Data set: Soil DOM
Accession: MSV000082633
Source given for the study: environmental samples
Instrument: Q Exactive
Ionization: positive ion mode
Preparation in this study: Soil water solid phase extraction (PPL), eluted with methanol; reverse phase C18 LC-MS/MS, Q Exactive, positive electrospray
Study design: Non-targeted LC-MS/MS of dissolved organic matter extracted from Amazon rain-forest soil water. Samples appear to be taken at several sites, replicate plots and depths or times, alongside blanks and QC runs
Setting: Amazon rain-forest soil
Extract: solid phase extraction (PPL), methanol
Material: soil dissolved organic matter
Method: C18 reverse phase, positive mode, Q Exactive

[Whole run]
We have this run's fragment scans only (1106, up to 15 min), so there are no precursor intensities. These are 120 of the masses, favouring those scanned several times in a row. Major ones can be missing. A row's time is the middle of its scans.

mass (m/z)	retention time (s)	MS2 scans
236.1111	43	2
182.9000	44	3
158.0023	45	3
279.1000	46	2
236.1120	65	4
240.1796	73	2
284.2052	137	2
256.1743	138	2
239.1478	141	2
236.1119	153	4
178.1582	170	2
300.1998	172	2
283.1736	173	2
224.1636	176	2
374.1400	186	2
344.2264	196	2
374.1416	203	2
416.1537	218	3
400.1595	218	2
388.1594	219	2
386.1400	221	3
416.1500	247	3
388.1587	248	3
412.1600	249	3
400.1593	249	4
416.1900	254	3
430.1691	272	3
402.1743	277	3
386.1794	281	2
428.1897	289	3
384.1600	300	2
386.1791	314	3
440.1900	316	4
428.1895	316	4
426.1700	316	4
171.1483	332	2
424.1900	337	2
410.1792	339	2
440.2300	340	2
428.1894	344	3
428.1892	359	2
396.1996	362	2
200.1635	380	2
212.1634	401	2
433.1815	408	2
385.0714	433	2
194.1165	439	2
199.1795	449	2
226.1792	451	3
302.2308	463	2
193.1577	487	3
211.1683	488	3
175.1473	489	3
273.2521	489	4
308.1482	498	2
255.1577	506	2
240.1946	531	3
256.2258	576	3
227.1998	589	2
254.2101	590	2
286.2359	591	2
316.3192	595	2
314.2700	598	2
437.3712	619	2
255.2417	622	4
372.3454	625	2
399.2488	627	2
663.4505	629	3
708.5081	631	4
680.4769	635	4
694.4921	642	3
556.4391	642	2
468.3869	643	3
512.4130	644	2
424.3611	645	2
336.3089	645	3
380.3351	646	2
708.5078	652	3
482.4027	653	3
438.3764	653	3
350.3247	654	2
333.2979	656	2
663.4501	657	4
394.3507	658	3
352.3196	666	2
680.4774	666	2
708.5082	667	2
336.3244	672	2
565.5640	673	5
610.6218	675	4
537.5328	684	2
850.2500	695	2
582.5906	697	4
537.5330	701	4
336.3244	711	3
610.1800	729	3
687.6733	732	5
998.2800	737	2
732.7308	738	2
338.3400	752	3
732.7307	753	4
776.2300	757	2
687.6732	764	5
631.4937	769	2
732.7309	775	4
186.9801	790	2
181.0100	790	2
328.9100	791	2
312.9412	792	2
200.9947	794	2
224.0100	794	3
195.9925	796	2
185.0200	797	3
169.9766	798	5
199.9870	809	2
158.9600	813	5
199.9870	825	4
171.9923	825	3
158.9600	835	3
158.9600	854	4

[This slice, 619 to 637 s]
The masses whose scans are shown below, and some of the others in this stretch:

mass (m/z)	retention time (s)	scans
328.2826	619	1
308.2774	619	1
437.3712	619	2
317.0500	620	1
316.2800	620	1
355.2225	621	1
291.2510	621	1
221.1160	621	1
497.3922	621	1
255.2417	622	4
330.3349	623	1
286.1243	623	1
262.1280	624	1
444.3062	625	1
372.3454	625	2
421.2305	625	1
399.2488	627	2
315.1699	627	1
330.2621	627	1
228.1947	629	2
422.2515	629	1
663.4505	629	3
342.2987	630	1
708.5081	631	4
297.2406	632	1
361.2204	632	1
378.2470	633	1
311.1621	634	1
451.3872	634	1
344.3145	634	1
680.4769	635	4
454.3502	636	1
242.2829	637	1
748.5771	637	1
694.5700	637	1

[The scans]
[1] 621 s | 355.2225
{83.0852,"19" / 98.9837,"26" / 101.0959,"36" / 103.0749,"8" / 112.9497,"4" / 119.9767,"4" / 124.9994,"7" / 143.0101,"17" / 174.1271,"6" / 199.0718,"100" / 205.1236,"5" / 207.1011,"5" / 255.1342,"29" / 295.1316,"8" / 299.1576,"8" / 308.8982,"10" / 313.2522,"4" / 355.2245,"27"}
Ion C16H36O6P+, likely [M+H]+ of C16H35O6P; structure open. (p = 0.97). Class: Organic phosphoric acids and derivatives.
Fragment ions:
- 83.0852 = C6H11+
- 98.9837 = H4O4P+
- 101.0959 = C6H13O+
- 103.0749 = C5H11O2+
- 124.9994 = C2H6O4P+
- 143.0101 = C2H8O5P+
- 199.0718 = C6H16O5P+
- 255.1342 = C10H24O5P+
- 355.2245 = precursor
Ranked candidates for C16H35O6P [M+H]+:
- CCCCOCCOP(=O)(OCCCC)OCCOCCCC (in silico) (22%)
- something else (78%)

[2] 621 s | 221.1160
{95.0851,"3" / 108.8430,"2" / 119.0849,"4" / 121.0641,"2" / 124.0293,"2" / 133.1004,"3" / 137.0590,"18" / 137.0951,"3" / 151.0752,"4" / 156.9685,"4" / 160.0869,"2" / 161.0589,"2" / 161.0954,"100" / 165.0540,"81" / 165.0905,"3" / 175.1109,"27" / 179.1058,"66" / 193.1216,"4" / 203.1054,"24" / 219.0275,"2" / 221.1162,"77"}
The ion is C13H17O3+. (p = 1.00).
Fragment ions:
- 119.0849 = C9H11+
- 137.0590 = C8H9O2+
- 161.0954 = C11H13O+
- 165.0540 = C9H9O3+
- 175.1109 = C12H15O+
- 179.1058 = C11H15O2+
- 193.1216 = C12H17O2+
- 203.1054 = C13H15O2+
- 221.1162 = precursor

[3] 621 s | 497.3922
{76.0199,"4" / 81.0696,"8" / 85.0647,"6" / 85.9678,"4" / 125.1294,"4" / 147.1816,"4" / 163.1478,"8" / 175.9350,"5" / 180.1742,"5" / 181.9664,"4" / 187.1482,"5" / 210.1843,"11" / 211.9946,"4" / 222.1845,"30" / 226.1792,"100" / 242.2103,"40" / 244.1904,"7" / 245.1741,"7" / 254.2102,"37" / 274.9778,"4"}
Tentative composition C28H53N2O5+. (p = 0.73).
Fragment ions:
- 81.0696 = C6H9+
- 85.0647 = C5H9O+
- 163.1478 = C12H19+
- 180.1742 = C12H22N+
- 187.1482 = C14H19+
- 210.1843 = C13H24NO+
- 222.1845 = C14H24NO+
- 226.1792 = C13H24NO2+
- 242.2103 = C14H28NO2+
- 244.1904 = C13H26NO3+
- 245.1741 = C13H25O4+
- 254.2102 = C15H28NO2+

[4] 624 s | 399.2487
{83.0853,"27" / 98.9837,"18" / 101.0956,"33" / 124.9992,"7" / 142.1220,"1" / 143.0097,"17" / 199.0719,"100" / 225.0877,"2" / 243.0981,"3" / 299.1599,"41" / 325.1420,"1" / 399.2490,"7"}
Level 2: Tri(butoxyethyl)phosphate | C18H39O7P | [M+H]+ | CCCCOCCOP(=O)(OCCOCCCC)OCCOCCCC A positional isomer or stereoisomer could give the same spectrum. (Organic phosphoric acids and derivatives).
Fragment ions:
- 83.0853 = C6H11+
- 98.9837 = H4O4P+
- 101.0956 = C6H13O+ (*CCOCCCC)
- 124.9992 = C2H6O4P+
- 143.0097 = C2H8O5P+
- 199.0719 = C6H16O5P+
- 225.0877 = C8H18O5P+
- 243.0981 = C8H20O6P+
- 299.1599 = C12H28O6P+ (*OP(=O)(OCCOCCCC)OCCOCCCC)
- 399.2490 = precursor

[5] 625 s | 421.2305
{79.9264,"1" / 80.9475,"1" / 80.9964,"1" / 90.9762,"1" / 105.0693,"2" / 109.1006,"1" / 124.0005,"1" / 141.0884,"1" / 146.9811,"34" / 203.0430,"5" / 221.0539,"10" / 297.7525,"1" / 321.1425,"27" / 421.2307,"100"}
Comes out with scan 4, and together they fit one molecule, C18H39O7P, as [M+H]+ there and [M+Na]+ here. So this ion is probably C18H39NaO7P+.
Fragment ions:
- 105.0693 = C8H9+
- 146.9811 = C2H5NaO4P+
- 203.0430 = C6H13NaO4P+
- 221.0539 = C6H15NaO5P+
- 321.1425 = C12H27NaO6P+
- 421.2307 = precursor
Ranked candidates for C18H39O7P [M+Na]+:
- Tri(butoxyethyl)phosphate, CCCCOCCOP(=O)(OCCOCCCC)OCCOCCCC (17%)
- something else (83%)

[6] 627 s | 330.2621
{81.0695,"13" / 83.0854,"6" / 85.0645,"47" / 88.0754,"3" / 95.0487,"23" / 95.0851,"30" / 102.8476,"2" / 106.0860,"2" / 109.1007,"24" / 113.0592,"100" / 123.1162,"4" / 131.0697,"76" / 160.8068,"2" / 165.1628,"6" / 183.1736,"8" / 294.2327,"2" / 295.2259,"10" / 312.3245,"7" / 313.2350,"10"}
The ion is C18H36NO4+. (p = 1.00).
Fragment ions:
- 81.0695 = C6H9+
- 83.0854 = C6H11+
- 85.0645 = C5H9O+
- 95.0487 = C6H7O+
- 95.0851 = C7H11+
- 109.1007 = C8H13+
- 113.0592 = C6H9O2+
- 131.0697 = C6H11O3+
- 165.1628 = C12H21+
- 183.1736 = C12H23O+
- 295.2259 = C18H31O3+
- 313.2350 = C18H33O4+

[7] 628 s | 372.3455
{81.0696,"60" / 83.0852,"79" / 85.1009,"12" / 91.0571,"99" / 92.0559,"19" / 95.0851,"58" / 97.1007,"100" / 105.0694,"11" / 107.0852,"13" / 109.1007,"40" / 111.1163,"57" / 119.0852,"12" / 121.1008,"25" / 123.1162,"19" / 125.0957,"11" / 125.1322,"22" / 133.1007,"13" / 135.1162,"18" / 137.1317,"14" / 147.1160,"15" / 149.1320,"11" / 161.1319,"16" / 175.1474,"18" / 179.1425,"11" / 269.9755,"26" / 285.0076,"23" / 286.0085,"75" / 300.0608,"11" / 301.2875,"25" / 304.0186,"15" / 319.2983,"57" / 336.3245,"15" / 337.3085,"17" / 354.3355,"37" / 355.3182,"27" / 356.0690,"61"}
The ion is C22H46NO3+. (p = 0.99).
Fragment ions:
- 81.0696 = C6H9+
- 83.0852 = C6H11+
- 85.1009 = C6H13+
- 95.0851 = C7H11+
- 97.1007 = C7H13+
- 105.0694 = C8H9+
- 107.0852 = C8H11+
- 109.1007 = C8H13+
- 111.1163 = C8H15+
- 119.0852 = C9H11+
- 121.1008 = C9H13+
- 123.1162 = C9H15+
- 125.0957 = C8H13O+
- 125.1322 = C9H17+
- 133.1007 = C10H13+
- 135.1162 = C10H15+
- 137.1317 = C10H17+
- 147.1160 = C11H15+
- 149.1320 = C11H17+
- 161.1319 = C12H17+
- 175.1474 = C13H19+
- 179.1425 = C12H19O+
- 301.2875 = C22H37+
- 319.2983 = C22H39O+
- 336.3245 = C22H42NO+
- 337.3085 = C22H41O2+
- 354.3355 = C22H44NO2+
- 355.3182 = C22H43O3+

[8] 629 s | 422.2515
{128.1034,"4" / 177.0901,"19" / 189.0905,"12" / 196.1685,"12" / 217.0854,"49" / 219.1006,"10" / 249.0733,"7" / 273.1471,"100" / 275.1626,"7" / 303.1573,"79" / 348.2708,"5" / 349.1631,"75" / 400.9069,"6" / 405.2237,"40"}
Ion C23H36NO6+, likely [M+NH4]+ of C23H32O6; structure open. (p = 0.88).
Fragment ions:
- 177.0901 = C11H13O2+
- 189.0905 = C12H13O2+
- 196.1685 = C12H22NO+
- 217.0854 = C13H13O3+
- 219.1006 = C13H15O3+
- 273.1471 = C17H21O3+
- 275.1626 = C17H23O3+
- 303.1573 = C18H23O4+
- 349.1631 = C19H25O6+

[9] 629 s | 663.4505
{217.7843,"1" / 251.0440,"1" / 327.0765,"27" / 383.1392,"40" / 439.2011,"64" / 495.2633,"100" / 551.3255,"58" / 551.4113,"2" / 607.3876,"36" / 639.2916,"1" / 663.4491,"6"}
Putatively Tris(2,4-di-tert-butylphenyl)phosphate (C42H63O4P, [M+H]+): CC(C)(C)c1ccc(OP(=O)(Oc2ccc(C(C)(C)C)cc2C(C)(C)C)Oc2ccc(C(C)(C)C)cc2C(C)(C)C)c(C(C)(C)C)c1 Isomers are not excluded. Compound class: Organic acids and derivatives / Organic phosphoric acids and derivatives.
Fragment ions:
- 383.1392 = C22H24O4P+
- 439.2011 = C26H32O4P+
- 495.2633 = C30H40O4P+
- 551.3255 = C34H48O4P+
- 607.3876 = C38H56O4P+
- 663.4491 = precursor

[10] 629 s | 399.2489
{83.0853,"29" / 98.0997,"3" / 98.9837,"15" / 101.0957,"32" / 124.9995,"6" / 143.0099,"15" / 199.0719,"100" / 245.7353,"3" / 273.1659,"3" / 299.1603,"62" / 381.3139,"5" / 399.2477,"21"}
Neutral formula C18H39O7P ([M+H]+); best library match Tri(butoxyethyl)phosphate, SMILES CCCCOCCOP(=O)(OCCOCCCC)OCCOCCCC. Isomers are not excluded. Class: Organic acids and derivatives > Organic phosphoric acids and derivatives.
Fragment ions:
- 83.0853 = C6H11+
- 98.9837 = H4O4P+
- 101.0957 = C6H13O+ (*CCOCCCC)
- 124.9995 = C2H6O4P+
- 143.0099 = C2H8O5P+
- 199.0719 = C6H16O5P+
- 299.1603 = C12H28O6P+ (*OP(=O)(OCCOCCCC)OCCOCCCC)
- 399.2477 = precursor

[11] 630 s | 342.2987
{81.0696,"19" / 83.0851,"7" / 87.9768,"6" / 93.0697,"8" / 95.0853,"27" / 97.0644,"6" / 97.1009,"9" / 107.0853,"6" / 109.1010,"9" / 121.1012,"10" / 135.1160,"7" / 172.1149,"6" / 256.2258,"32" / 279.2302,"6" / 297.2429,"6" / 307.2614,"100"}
The ion is C20H40NO3+. (p = 0.99).
Fragment ions:
- 81.0696 = C6H9+
- 83.0851 = C6H11+
- 93.0697 = C7H9+
- 95.0853 = C7H11+
- 97.0644 = C6H9O+
- 97.1009 = C7H13+
- 107.0853 = C8H11+
- 109.1010 = C8H13+
- 121.1012 = C9H13+
- 135.1160 = C10H15+
- 256.2258 = C15H30NO2+
- 279.2302 = C18H31O2+
- 307.2614 = C20H35O2+

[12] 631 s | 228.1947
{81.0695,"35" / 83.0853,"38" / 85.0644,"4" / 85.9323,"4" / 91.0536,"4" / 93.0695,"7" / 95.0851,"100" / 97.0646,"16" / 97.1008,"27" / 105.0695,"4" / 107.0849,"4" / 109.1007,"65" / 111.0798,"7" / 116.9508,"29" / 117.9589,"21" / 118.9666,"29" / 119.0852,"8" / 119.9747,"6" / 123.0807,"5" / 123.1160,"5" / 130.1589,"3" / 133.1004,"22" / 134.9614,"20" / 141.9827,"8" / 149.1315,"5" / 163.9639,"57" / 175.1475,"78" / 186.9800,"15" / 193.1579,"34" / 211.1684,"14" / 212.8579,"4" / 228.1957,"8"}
The ion is C13H26NO2+. (p = 0.99).
Fragment ions:
- 81.0695 = C6H9+
- 83.0853 = C6H11+
- 85.0644 = C5H9O+
- 91.0536 = C7H7+
- 93.0695 = C7H9+
- 95.0851 = C7H11+
- 97.0646 = C6H9O+
- 97.1008 = C7H13+
- 105.0695 = C8H9+
- 109.1007 = C8H13+
- 111.0798 = C7H11O+
- 119.0852 = C9H11+
- 123.0807 = C8H11O+
- 123.1160 = C9H15+
- 133.1004 = C10H13+
- 149.1315 = C11H17+
- 175.1475 = C13H19+
- 193.1579 = C13H21O+
- 211.1684 = C13H23O2+
- 228.1957 = precursor

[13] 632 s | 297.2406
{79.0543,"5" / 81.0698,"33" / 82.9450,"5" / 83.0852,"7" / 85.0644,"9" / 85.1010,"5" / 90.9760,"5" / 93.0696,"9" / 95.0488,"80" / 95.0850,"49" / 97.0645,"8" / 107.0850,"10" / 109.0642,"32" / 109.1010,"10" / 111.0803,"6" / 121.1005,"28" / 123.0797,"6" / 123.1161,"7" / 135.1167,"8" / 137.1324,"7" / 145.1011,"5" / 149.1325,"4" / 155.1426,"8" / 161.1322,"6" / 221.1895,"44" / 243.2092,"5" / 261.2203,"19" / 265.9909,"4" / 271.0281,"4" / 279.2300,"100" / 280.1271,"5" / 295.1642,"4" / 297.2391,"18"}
The ion is C18H33O3+. (p = 0.98).
Fragment ions:
- 79.0543 = C6H7+
- 81.0698 = C6H9+
- 83.0852 = C6H11+
- 85.0644 = C5H9O+
- 85.1010 = C6H13+
- 93.0696 = C7H9+
- 95.0488 = C6H7O+
- 95.0850 = C7H11+
- 97.0645 = C6H9O+
- 107.0850 = C8H11+
- 109.0642 = C7H9O+
- 109.1010 = C8H13+
- 111.0803 = C7H11O+
- 121.1005 = C9H13+
- 123.0797 = C8H11O+
- 123.1161 = C9H15+
- 135.1167 = C10H15+
- 137.1324 = C10H17+
- 145.1011 = C11H13+
- 149.1325 = C11H17+
- 155.1426 = C10H19O+
- 161.1322 = C12H17+
- 221.1895 = C15H25O+
- 243.2092 = C18H27+
- 261.2203 = C18H29O+
- 279.2300 = C18H31O2+
- 297.2391 = precursor

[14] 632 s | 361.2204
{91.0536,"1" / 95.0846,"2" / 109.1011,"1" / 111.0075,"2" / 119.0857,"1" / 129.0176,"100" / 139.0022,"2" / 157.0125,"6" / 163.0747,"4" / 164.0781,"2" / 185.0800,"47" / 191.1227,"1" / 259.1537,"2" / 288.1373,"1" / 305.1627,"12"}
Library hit: Tributyl citrate; C18H32O7; [M+H]+; CCCCOC(=O)CC(O)(CC(=O)OCCCC)C(=O)OCCCC. Stereochemistry is not determined. (Organic acids and derivatives / Carboxylic acids and derivatives).
Fragment ions:
- 111.0075 = C5H3O3+
- 129.0176 = C5H5O4+
- 157.0125 = C6H5O5+
- 185.0800 = C9H13O4+

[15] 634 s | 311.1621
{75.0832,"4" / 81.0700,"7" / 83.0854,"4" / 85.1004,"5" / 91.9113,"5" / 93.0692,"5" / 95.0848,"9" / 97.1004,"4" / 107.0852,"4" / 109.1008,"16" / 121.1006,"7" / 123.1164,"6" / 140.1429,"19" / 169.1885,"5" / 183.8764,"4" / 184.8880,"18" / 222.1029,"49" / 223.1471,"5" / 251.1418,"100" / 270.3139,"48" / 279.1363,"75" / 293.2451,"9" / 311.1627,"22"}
The ion is C20H23O3+. (p = 0.99).
Fragment ions:
- 81.0700 = C6H9+
- 85.1004 = C6H13+
- 93.0692 = C7H9+
- 95.0848 = C7H11+
- 97.1004 = C7H13+
- 107.0852 = C8H11+
- 109.1008 = C8H13+
- 121.1006 = C9H13+
- 123.1164 = C9H15+
- 222.1029 = C16H14O+•
- 223.1471 = C17H19+
- 251.1418 = C18H19O+
- 279.1363 = C19H19O2+
- 311.1627 = precursor

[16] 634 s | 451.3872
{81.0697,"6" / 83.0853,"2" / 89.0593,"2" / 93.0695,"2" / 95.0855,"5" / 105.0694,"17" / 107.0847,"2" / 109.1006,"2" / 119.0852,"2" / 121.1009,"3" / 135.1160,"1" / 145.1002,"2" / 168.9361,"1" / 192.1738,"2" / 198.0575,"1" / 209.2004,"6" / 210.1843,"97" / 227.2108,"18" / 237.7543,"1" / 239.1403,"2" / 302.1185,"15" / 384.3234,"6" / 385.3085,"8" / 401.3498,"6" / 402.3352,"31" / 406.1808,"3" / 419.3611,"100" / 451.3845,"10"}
The ion is C27H51N2O3+. (p = 0.97).
Fragment ions:
- 81.0697 = C6H9+
- 95.0855 = C7H11+
- 105.0694 = C8H9+
- 209.2004 = C13H25N2+
- 210.1843 = C13H24NO+
- 227.2108 = C13H27N2O+
- 384.3234 = C26H42NO+
- 401.3498 = C26H45N2O+
- 402.3352 = C26H44NO2+
- 419.3611 = C26H47N2O2+
- 451.3845 = precursor

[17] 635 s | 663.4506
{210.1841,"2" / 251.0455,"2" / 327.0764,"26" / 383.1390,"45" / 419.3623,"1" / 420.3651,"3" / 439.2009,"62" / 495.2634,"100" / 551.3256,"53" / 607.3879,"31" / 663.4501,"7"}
C42H63O4P, seen as [M+H]+. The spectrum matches Tris(2,4-di-tert-butylphenyl)phosphate, C(C)(C)(C)c1cc(C(C)(C)C)ccc1OP(=O)(Oc1ccc(C(C)(C)C)cc1C(C)(C)C)Oc1ccc(C(C)(C)C)cc1C(C)(C)C (MSI level 2). (Organic acids and derivatives > Organic phosphoric acids and derivatives).
Fragment ions:
- 383.1390 = C22H24O4P+
- 439.2009 = C26H32O4P+
- 495.2634 = C30H40O4P+
- 551.3256 = C34H48O4P+
- 607.3879 = C38H56O4P+
- 663.4501 = precursor

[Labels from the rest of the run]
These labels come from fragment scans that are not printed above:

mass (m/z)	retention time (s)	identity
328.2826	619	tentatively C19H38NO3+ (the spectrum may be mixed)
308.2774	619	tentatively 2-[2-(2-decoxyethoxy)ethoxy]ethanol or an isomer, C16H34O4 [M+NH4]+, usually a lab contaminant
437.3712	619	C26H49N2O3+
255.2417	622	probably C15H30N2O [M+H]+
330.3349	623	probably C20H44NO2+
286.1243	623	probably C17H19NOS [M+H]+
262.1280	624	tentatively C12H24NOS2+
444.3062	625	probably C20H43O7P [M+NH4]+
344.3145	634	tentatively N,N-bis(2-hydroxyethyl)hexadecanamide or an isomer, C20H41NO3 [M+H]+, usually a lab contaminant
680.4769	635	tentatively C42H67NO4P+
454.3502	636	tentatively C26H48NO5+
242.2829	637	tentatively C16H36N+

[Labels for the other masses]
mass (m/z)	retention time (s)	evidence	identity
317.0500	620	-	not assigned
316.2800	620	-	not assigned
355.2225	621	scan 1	probably C16H35O6P [M+H]+
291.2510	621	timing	probably [M+H]+ of the molecule that gives 308.2774 (tentatively 2-[2-(2-decoxyethoxy)ethoxy]ethanol or an isomer), usually a lab contaminant
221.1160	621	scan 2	C13H17O3+
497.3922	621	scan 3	tentatively C28H53N2O5+
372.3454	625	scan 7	C22H46NO3+
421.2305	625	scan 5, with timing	probably [M+Na]+ of the molecule that gives 399.2488 (putatively Tri(butoxyethyl)phosphate), usually a lab contaminant
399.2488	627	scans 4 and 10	putatively Tri(butoxyethyl)phosphate, C18H39O7P [M+H]+, usually a lab contaminant
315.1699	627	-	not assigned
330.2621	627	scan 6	C18H36NO4+
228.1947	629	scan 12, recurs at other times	C13H26NO2+ (perhaps background, or a peak's tail)
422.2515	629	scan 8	probably C23H32O6 [M+NH4]+
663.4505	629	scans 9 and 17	putatively Tris(2,4-di-tert-butylphenyl)phosphate, C42H63O4P [M+H]+, usually a lab contaminant
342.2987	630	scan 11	C20H40NO3+
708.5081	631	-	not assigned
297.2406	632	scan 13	C18H33O3+
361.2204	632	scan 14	putatively Tributyl citrate, C18H32O7 [M+H]+, usually a lab contaminant
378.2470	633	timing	probably [M+NH4]+ of the molecule that gives 361.2204 (putatively Tributyl citrate), usually a lab contaminant
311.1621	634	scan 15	C20H23O3+
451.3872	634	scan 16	C27H51N2O3+
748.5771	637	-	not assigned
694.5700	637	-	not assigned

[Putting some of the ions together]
- At 619 s, 2 masses probably come from one molecule, tentatively 2-[2-(2-decoxyethoxy)ethoxy]ethanol or an isomer (C16H34O4), usually a lab contaminant: 308.2774 [M+NH4]+ and 291.2510 [M+H]+.
- At 627 s, 2 masses probably come from one molecule, putatively Tri(butoxyethyl)phosphate (C18H39O7P), usually a lab contaminant: 399.2488 [M+H]+ and 421.2305 [M+Na]+.
- At 632 s, 2 masses probably come from one molecule, putatively Tributyl citrate (C18H32O7), usually a lab contaminant: 361.2204 [M+H]+ and 378.2470 [M+NH4]+.